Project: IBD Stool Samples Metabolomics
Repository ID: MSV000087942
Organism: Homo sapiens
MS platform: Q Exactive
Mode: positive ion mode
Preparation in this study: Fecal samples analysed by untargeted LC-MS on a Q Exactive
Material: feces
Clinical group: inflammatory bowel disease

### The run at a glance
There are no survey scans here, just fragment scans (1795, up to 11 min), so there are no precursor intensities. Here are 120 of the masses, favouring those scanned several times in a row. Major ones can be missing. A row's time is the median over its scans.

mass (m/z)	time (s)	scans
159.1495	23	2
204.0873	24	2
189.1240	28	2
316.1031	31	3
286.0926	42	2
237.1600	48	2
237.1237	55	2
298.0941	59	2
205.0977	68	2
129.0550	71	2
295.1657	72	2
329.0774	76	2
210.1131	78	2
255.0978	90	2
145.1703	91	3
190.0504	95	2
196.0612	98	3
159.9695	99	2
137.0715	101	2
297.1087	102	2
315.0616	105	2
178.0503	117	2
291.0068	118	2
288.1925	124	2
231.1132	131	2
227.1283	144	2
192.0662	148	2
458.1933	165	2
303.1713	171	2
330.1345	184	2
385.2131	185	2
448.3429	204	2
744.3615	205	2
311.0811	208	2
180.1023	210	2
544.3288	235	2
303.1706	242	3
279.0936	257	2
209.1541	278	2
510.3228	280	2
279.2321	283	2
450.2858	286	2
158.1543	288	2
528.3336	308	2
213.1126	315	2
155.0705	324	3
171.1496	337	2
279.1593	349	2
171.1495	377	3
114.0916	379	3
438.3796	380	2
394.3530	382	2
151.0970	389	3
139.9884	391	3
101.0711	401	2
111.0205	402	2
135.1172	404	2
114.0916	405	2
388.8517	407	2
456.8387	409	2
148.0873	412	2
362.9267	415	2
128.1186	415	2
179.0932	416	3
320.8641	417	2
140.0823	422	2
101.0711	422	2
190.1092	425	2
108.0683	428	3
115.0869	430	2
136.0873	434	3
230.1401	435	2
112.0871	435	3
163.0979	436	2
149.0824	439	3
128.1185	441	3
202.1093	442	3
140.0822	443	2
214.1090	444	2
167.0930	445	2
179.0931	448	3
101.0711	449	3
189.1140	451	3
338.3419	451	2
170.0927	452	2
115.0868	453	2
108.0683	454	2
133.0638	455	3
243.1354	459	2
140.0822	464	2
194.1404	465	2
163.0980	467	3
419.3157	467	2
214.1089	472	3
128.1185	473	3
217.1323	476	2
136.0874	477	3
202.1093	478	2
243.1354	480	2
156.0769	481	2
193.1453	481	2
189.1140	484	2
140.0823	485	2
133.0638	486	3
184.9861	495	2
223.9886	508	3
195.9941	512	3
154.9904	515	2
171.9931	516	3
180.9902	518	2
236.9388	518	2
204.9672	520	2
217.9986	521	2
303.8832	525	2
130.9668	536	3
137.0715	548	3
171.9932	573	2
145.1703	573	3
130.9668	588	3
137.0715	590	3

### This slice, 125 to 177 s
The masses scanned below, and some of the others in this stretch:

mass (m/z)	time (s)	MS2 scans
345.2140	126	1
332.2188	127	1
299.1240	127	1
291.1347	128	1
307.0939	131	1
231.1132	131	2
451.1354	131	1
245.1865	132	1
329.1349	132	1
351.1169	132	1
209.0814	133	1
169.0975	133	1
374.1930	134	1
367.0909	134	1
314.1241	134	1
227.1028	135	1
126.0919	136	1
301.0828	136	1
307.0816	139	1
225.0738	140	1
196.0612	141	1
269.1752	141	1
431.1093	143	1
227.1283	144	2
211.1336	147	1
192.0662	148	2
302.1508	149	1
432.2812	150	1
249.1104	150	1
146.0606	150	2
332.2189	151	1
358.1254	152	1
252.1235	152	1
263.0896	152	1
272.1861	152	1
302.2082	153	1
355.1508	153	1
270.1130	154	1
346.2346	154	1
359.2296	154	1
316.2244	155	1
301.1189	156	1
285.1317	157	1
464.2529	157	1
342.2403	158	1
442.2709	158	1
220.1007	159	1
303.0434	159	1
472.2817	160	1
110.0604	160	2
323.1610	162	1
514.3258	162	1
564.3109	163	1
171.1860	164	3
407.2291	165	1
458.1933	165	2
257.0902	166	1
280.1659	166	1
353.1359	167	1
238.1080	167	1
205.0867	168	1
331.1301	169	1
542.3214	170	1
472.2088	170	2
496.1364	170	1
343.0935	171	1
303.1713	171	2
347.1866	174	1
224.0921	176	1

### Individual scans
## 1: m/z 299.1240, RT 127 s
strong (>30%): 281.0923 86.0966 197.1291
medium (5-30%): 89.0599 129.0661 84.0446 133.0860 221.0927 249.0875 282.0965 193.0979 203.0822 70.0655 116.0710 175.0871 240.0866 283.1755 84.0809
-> Low-mass fragments fit 133.0860 C6H13O3+, 129.0661 C5H9N2O2+, 116.0710 C5H10NO2+, 89.0599 C4H9O2+, 86.0966 C5H12N+, 84.0809 C5H10N+, 84.0446 C4H6NO+, 70.0655 C4H8N+. Possible markers: 133.0860 (polyethylene glycol unit), 89.0599 (polyethylene glycol unit), 86.0966 (leucine or isoleucine immonium). Formula: undetermined. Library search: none.

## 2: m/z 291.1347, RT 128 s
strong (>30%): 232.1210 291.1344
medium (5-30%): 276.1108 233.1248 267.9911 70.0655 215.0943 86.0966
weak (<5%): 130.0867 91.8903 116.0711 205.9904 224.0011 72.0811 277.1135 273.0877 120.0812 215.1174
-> Best ion formula, uncertain: C15H19N2O4+. (p = 0.89).
Fragment ions:
291.1344 C15H19N2O4+ precursor
276.1108 C14H16N2O4+•
232.1210 C13H16N2O2+•
130.0867 C6H12NO2+
116.0711 C5H10NO2+
86.0966 C5H12N+
72.0811 C4H10N+
70.0655 C4H8N+

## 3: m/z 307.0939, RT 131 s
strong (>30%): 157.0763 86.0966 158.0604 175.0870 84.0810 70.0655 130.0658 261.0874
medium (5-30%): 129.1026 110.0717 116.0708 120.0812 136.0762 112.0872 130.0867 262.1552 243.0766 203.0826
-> Likely formula C14H14N2O6 ([M+H]+, ion C14H15N2O6+). (p = 0.72).
Fragment ions:
261.0874 C13H13N2O4+ (CH2O2 lost)
243.0766 C13H11N2O3+ (CH2O2 + H2O lost)
203.0826 C11H11N2O2+
175.0870 C10H11N2O+
158.0604 C10H8NO+
157.0763 C10H9N2+
136.0762 C8H10NO+
130.0658 C9H8N+
120.0812 C8H10N+
116.0708 C5H10NO2+
84.0810 C5H10N+
70.0655 C4H8N+

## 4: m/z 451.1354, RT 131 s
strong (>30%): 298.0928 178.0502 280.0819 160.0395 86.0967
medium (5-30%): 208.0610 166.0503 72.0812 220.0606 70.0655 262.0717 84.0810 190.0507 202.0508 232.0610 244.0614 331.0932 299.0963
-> Best ion formula, uncertain: C20H23N2O10+. This ion alone may not settle the call. (p = 0.55).
Fragment ions:
331.0932 C16H15N2O6+
298.0928 C13H16NO7+
280.0819 C13H14NO6+
262.0717 C13H12NO5+
244.0614 C13H10NO4+
232.0610 C12H10NO4+
220.0606 C11H10NO4+
208.0610 C10H10NO4+
202.0508 C11H8NO3+
190.0507 C10H8NO3+
178.0502 C9H8NO3+
166.0503 C8H8NO3+
160.0395 C9H6NO2+
86.0967 C5H12N+
84.0810 C5H10N+
72.0812 C4H10N+
70.0655 C4H8N+

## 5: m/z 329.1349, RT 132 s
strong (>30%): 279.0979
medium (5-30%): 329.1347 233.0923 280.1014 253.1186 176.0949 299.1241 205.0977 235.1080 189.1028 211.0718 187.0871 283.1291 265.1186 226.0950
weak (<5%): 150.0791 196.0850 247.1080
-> The ion is C14H21N2O7+. (p = 0.97). Likely class: Carboxylic acids and derivatives.
Fragment ions:
329.1347 C14H21N2O7+ precursor
299.1241 C13H19N2O6+ (CH2O lost)
283.1291 C13H19N2O5+ (CH2O2 lost)
279.0979 C13H15N2O5+
265.1186 C13H17N2O4+ (CH2O2 + H2O lost)
253.1186 C12H17N2O4+ (C2H4O3 lost)
235.1080 C12H15N2O3+ (C2H6O4 lost)
233.0923 C12H13N2O3+
211.0718 C9H11N2O4+
205.0977 C11H13N2O2+
189.1028 C11H13N2O+
187.0871 C11H11N2O+

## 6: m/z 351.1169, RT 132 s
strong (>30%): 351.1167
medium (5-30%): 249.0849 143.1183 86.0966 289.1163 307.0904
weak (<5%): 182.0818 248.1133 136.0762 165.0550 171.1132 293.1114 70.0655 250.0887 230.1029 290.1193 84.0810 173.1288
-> Best ion formula, uncertain: C14H20N2NaO7+. This scan alone may not settle the call. (p = 0.72).
Chance of each structure for C14H20N2O7 [M+Na]+:
COC1=C(NC(C(=O)O)C(C)O)CC(CO)=CC1=NCC(=O)O 0.29
CC=C(NC1=C(OC)C(=NCC(=O)O)CC(O)(CO)C1)C(=O)O 0.09
not listed 0.62
Fragment ions:
351.1167 C14H20N2NaO7+ precursor
307.0904 C12H16N2NaO6+ (C2H4O lost)
293.1114 C12H18N2NaO5+ (C2H2O2 lost)
289.1163 C13H18N2NaO4+ (CH2O3 lost)
249.0849 C10H14N2NaO4+
248.1133 C10H18NO6+
230.1029 C10H16NO5+
182.0818 C9H12NO3+
173.1288 C8H17N2O2+
171.1132 C8H15N2O2+
165.0550 C9H9O3+
143.1183 C7H15N2O+
136.0762 C8H10NO+
86.0966 C5H12N+
84.0810 C5H10N+
70.0655 C4H8N+

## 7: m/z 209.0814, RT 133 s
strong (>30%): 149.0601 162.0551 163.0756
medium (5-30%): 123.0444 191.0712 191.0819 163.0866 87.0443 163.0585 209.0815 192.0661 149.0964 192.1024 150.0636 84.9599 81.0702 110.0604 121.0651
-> The ion is C11H13O4+. (p = 1.00).
Fragment ions:
209.0815 C11H13O4+ precursor
191.0712 C11H11O3+ (H2O lost)
163.0756 C10H11O2+ (CH2O2 lost)
149.0601 C9H9O2+ (C2H4O2 lost)
123.0444 C7H7O2+ (C4H6O2 lost)
121.0651 C8H9O+ (C3H4O3 lost)
87.0443 C4H7O2+
81.0702 C6H9+

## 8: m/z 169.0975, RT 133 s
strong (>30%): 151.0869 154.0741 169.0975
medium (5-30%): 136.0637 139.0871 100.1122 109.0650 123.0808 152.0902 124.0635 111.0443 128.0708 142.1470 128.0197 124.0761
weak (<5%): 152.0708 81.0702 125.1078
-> Likely formula C8H12N2O2 ([M+H]+, ion C8H13N2O2+). (p = 0.81).
Fragment ions:
169.0975 C8H13N2O2+ precursor
154.0741 C7H10N2O2+•
152.0708 C8H10NO2+ (NH3 lost)
151.0869 C8H11N2O+ (H2O lost)
139.0871 C7H11N2O+ (CH2O lost)
136.0637 C7H8N2O+•
128.0708 C6H10NO2+ (C2H3N lost)
125.1078 C7H13N2+ (CO2 lost)
124.0761 C7H10NO+ (CH3NO lost)
111.0443 C6H7O2+ (C2H6N2 lost)
109.0650 C7H9O+ (CH4N2O lost)
81.0702 C6H9+ (C2H4N2O2 lost)

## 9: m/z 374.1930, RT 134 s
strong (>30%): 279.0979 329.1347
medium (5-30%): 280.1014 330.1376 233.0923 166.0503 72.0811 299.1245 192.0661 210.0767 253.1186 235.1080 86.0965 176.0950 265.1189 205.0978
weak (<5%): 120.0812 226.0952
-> Mass differences fit C2H7N to 329.1347. Low-mass fragments fit 86.0965 C5H12N+, 72.0811 C4H10N+. Formula: undetermined. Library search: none.

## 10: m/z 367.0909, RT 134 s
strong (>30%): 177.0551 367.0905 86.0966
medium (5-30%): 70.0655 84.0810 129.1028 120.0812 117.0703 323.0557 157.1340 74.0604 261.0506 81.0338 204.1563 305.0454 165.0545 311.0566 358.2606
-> Best ion formula, uncertain: C14H20KN2O7+. This ion alone may not settle the call. (p = 0.59).
Fragment ions:
367.0905 C14H20KN2O7+ precursor
177.0551 C10H9O3+
165.0545 C9H9O3+
157.1340 C8H17N2O+
129.1028 C6H13N2O+
120.0812 C8H10N+
117.0703 C9H9+
86.0966 C5H12N+
84.0810 C5H10N+
81.0338 C5H5O+
74.0604 C3H8NO+
70.0655 C4H8N+

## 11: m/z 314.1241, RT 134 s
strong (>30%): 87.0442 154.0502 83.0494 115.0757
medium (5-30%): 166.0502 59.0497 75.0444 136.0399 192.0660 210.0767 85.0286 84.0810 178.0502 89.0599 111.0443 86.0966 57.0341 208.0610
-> Best ion formula, uncertain: C14H20NO7+. (p = 0.89).
Fragment ions:
210.0767 C10H12NO4+
208.0610 C10H10NO4+
192.0660 C10H10NO3+
178.0502 C9H8NO3+
166.0502 C8H8NO3+
154.0502 C7H8NO3+
136.0399 C7H6NO2+
115.0757 C6H11O2+
111.0443 C6H7O2+
89.0599 C4H9O2+
87.0442 C4H7O2+
86.0966 C5H12N+
85.0286 C4H5O2+
84.0810 C5H10N+
83.0494 C5H7O+
75.0444 C3H7O2+
59.0497 C3H7O+
57.0341 C3H5O+

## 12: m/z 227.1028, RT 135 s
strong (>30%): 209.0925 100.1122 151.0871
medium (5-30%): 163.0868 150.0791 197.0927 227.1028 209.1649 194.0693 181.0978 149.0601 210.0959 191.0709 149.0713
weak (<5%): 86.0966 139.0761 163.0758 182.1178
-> Likely formula C10H14N2O4 ([M+H]+, ion C10H15N2O4+). (p = 0.94). Likely class: Carboxylic acids and derivatives.
Fragment ions:
227.1028 C10H15N2O4+ precursor
209.0925 C10H13N2O3+ (H2O lost)
197.0927 C9H13N2O3+ (CH2O lost)
194.0693 C9H10N2O3+•
181.0978 C9H13N2O2+ (CH2O2 lost)
163.0868 C9H11N2O+ (CH2O2 + H2O lost)
151.0871 C8H11N2O+ (C2H4O3 lost)
150.0791 C8H10N2O+•
149.0713 C8H9N2O+ (C2H6O3 lost)
149.0601 C9H9O2+ (CH6N2O2 lost)
139.0761 C8H11O2+ (C2H4N2O2 lost)
86.0966 C5H12N+

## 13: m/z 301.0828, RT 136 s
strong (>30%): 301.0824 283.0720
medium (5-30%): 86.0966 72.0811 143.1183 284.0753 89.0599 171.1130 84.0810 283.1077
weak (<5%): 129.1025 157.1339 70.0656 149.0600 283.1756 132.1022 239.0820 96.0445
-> Likely formula C15H12N2O5 ([M+H]+, ion C15H13N2O5+).

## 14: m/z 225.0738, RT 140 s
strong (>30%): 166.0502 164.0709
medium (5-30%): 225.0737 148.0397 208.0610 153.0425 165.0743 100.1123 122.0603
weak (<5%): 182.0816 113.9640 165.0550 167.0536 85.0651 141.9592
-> Low-mass fragments fit 122.0603 C7H8NO+. Formula: undetermined. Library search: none.

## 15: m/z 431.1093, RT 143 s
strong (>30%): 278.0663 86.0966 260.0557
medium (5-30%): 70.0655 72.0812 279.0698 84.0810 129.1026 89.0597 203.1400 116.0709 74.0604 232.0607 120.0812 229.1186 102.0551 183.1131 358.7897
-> Candidate ion formulas, none certain: C20H19N2O9+, score 0.71. Under C20H19N2O9+: fragments: 278.0663 C13H12NO6+, 260.0557 C13H10NO5+, 232.0607 C12H10NO4+, 120.0812 C8H10N+, 116.0709 C5H10NO2+, 102.0551 C4H8NO2+, 89.0597 C4H9O2+, 84.0810 C5H10N+, 74.0604 C3H8NO+, 72.0812 C4H10N+, 70.0655 C4H8N+. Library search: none.

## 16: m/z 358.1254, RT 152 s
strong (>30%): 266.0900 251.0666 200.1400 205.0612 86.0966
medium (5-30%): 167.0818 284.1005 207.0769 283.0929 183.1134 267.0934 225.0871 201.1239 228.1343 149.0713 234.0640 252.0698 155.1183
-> Mass differences fit C2H5NO2 to 283.0929. Candidate ion formulas, none certain: C14H20N3O8+, score 0.68. If right, neutral C14H19N3O8, [M+H]+. Under C14H20N3O8+: peaks explained: 283.0929 C12H15N2O6+, 251.0666 C11H11N2O5+, 228.1343 C10H18N3O3+, 225.0871 C10H13N2O4+, 207.0769 C10H11N2O3+, 205.0612 C10H9N2O3+, 201.1239 C9H17N2O3+, 183.1134 C9H15N2O2+, 167.0818 C8H11N2O2+, 155.1183 C8H15N2O+, 149.0713 C8H9N2O+, 86.0966 C5H12N+. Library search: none.

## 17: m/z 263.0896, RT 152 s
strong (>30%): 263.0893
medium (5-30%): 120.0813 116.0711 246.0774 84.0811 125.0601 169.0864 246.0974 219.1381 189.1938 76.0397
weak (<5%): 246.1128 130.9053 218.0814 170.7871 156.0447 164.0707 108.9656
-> Low-mass fragments fit 125.0601 C7H9O2+, 120.0813 C8H10N+, 116.0711 C5H10NO2+, 84.0811 C5H10N+, 76.0397 C2H6NO2+. Possible markers: 120.0813 (phenylalanine immonium), 84.0811 (lysine or pipecolate immonium). Formula: undetermined. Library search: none.

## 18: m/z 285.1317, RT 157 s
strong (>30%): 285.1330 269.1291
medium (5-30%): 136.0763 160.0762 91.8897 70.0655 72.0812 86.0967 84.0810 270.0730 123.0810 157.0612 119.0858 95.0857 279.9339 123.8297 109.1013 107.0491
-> Low-mass fragments fit 136.0763 C8H10NO+, 123.0810 C8H11O+, 119.0858 C9H11+, 109.1013 C8H13+, 107.0491 C7H7O+, 95.0857 C7H11+, 86.0967 C5H12N+, 84.0810 C5H10N+, 72.0812 C4H10N+, 70.0655 C4H8N+. Possible markers: 136.0763 (tyrosine immonium), 86.0967 (leucine or isoleucine immonium), 84.0810 (lysine or pipecolate immonium). Formula: undetermined. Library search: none.

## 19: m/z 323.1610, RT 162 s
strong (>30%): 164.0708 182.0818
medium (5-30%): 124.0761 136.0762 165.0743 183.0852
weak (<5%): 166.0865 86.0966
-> Best ion formula, uncertain: C16H23N2O5+. (p = 0.51).
Fragment ions:
182.0818 C9H12NO3+
164.0708 C9H10NO2+
136.0762 C8H10NO+
124.0761 C7H10NO+

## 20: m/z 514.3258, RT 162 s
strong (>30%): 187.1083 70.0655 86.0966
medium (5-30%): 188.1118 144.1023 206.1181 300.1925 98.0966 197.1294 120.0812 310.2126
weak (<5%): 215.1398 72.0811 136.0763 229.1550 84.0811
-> Best ion formula, uncertain: C24H44N5O7+. (p = 0.67).
Fragment ions:
310.2126 C16H28N3O3+
300.1925 C14H26N3O4+
229.1550 C11H21N2O3+
215.1398 C10H19N2O3+
206.1181 C12H16NO2+
197.1294 C10H17N2O2+
187.1083 C8H15N2O3+
144.1023 C7H14NO2+
136.0763 C8H10NO+
120.0812 C8H10N+
98.0966 C6H12N+
86.0966 C5H12N+
72.0811 C4H10N+
70.0655 C4H8N+

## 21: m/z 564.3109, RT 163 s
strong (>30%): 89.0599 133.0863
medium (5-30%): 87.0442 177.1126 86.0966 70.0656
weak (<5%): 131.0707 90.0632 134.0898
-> Low-mass fragments fit 133.0863 C6H13O3+, 89.0599 C4H9O2+, 87.0442 C4H7O2+, 86.0966 C5H12N+, 70.0656 C4H8N+. Possible markers: 133.0863 (polyethylene glycol unit), 89.0599 (polyethylene glycol unit). Candidate ion formulas, none certain: C29H46N3O6S+, score 0.29; C30H47NO7P+, score 0.17. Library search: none.

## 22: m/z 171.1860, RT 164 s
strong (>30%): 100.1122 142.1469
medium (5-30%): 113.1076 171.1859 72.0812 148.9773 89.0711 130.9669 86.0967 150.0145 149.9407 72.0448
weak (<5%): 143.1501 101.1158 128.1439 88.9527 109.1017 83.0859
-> Likely formula C10H22N2 ([M+H]+, ion C10H23N2+). (p = 0.88).
Chance of each structure for C10H22N2 [M+H]+:
N,N,N',N'-tetraethylethene-1,2-diamine, CCN(C=CN(CC)CC)CC 0.17
not listed 0.83
Fragment ions:
171.1859 C10H23N2+ precursor
128.1439 C8H18N+ (C2H5N lost)
113.1076 C6H13N2+ (C4H10 lost)
100.1122 C6H14N+ (C4H9N lost)
86.0967 C5H12N+ (C5H11N lost)
72.0812 C4H10N+ (C6H13N lost)

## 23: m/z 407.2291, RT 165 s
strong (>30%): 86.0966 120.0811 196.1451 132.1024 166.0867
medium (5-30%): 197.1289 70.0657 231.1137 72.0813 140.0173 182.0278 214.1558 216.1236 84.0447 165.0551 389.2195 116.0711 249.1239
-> [M+H]+ of C20H30N4O5; a weak lead is Gln-Leu-Phe, CC(C)CC(NC(=O)C(N)CCC(N)=O)C(=O)NC(Cc1ccccc1)C(=O)O or something close to it. (p = 0.52). Likely class: Polypeptides.
Fragment ions:
389.2195 C20H29N4O4+ (H2O lost)
249.1239 C13H17N2O3+
231.1137 C13H15N2O2+
216.1236 C10H18NO4+
214.1558 C10H20N3O2+
197.1289 C10H17N2O2+
196.1451 C10H18N3O+
166.0867 C9H12NO2+
165.0551 C9H9O3+
132.1024 C6H14NO2+
120.0811 C8H10N+
116.0711 C5H10NO2+
86.0966 C5H12N+
84.0447 C4H6NO+
72.0813 C4H10N+
70.0657 C4H8N+

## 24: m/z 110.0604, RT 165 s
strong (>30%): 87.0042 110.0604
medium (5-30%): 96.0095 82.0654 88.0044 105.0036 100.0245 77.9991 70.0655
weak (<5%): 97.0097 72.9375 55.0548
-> The ion is C6H8NO+. This scan alone may not settle the call. Much of the strong signal is not assigned to this ion.

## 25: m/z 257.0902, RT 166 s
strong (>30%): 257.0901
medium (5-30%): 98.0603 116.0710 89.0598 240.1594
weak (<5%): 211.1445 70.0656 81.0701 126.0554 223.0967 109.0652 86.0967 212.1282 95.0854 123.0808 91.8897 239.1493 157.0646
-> Tentatively 4-(2-hydroxyethyl)-6,7-dimethyl-1H-quinoxaline-2,3-dione, Cc1cc2[nH]c(=O)c(=O)n(CCO)c2cc1C (C12H14N2O3, [M+Na]+). This ion alone may not settle the call. (p = 0.51).
Fragment ions:
257.0901 C12H14N2NaO3+ precursor
157.0646 C11H9O+
126.0554 C6H8NO2+
123.0808 C8H11O+
116.0710 C5H10NO2+
109.0652 C7H9O+
98.0603 C5H8NO+
95.0854 C7H11+
81.0701 C6H9+
70.0656 C4H8N+

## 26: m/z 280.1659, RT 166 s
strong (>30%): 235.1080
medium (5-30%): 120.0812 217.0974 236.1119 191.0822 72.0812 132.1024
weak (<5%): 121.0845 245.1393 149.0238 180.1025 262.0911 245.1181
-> Best ion formula, uncertain: C14H22N3O3+. (p = 0.86).
Fragment ions:
235.1080 C12H15N2O3+ (C2H7N lost)
217.0974 C12H13N2O2+
191.0822 C10H11N2O2+ (C4H11NO lost)
132.1024 C6H14NO2+
120.0812 C8H10N+
72.0812 C4H10N+

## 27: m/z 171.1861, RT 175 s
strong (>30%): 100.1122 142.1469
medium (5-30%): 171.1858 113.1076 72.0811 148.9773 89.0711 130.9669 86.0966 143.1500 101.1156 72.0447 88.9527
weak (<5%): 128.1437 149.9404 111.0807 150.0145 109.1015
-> Likely formula C10H22N2 ([M+H]+, ion C10H23N2+). (p = 0.89).
Chance of each structure for C10H22N2 [M+H]+:
N,N,N',N'-tetraethylethene-1,2-diamine, CCN(C=CN(CC)CC)CC 0.17
not listed 0.83
Fragment ions:
171.1858 C10H23N2+ precursor
128.1437 C8H18N+ (C2H5N lost)
113.1076 C6H13N2+ (C4H10 lost)
100.1122 C6H14N+ (C4H9N lost)
86.0966 C5H12N+ (C5H11N lost)
72.0811 C4H10N+ (C6H13N lost)

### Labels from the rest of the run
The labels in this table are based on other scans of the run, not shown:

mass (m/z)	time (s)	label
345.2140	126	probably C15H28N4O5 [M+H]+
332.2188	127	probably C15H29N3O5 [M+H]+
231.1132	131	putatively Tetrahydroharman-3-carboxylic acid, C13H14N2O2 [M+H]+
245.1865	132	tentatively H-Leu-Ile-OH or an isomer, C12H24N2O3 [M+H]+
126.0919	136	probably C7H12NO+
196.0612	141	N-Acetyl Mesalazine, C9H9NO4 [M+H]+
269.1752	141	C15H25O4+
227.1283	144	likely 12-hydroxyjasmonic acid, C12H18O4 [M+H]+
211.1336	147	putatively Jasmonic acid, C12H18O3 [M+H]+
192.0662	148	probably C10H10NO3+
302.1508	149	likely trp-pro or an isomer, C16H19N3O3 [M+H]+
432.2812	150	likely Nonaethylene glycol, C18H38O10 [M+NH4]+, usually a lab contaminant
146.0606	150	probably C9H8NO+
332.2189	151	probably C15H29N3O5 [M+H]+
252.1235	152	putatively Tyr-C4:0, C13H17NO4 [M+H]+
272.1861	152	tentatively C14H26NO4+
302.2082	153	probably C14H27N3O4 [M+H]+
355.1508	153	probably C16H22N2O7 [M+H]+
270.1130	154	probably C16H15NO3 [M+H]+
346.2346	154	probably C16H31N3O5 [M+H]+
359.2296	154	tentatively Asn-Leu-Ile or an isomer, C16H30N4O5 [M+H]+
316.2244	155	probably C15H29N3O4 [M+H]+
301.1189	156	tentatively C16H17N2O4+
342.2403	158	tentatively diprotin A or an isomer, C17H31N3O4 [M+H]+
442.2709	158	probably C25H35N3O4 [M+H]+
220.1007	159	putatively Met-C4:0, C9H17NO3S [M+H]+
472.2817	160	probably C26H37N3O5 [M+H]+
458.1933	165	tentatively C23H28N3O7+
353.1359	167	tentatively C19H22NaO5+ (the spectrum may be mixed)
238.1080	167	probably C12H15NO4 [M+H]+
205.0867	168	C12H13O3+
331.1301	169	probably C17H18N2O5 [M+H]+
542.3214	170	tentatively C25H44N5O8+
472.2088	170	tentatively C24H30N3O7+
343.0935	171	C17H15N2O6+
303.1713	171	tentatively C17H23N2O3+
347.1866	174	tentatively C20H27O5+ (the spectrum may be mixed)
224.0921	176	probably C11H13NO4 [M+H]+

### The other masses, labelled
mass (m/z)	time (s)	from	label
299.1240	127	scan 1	unlabelled
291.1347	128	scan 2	tentatively C15H19N2O4+
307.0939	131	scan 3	probably C14H14N2O6 [M+H]+
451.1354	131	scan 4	tentatively C20H23N2O10+
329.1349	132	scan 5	C14H21N2O7+
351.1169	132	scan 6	tentatively C14H20N2NaO7+
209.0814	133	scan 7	C11H13O4+
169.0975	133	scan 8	probably C8H12N2O2 [M+H]+
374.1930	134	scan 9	unlabelled
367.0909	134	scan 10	tentatively C14H20KN2O7+
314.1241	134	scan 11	tentatively C14H20NO7+
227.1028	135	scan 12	probably C10H14N2O4 [M+H]+
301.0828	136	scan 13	probably C15H12N2O5 [M+H]+
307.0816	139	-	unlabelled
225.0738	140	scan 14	unlabelled
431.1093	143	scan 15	unlabelled
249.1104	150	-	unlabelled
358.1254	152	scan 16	unlabelled
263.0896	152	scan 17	unlabelled
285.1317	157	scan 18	unlabelled
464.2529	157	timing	probably [M+Na]+ of the molecule that gives 442.2709 (C25H35N3O4)
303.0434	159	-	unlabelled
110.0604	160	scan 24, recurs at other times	probably C6H8NO+ (the spectrum may be mixed) (perhaps background, or a peak's tail)
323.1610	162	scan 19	tentatively C16H23N2O5+
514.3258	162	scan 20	tentatively C24H44N5O7+
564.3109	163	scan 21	unlabelled
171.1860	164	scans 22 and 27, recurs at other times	probably C10H22N2 [M+H]+ (perhaps background, or a peak's tail)
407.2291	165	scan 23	tentatively Gln-Leu-Phe or an isomer, C20H30N4O5 [M+H]+
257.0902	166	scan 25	tentatively 4-(2-hydroxyethyl)-6,7-dimethyl-1H-quinoxaline-2,3-dione, C12H14N2O3 [M+Na]+
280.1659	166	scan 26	tentatively C14H22N3O3+
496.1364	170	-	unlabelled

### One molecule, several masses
- At 158 s, 2 masses probably come from one molecule, C25H35N3O4: 442.2709 [M+H]+ and 464.2529 [M+Na]+.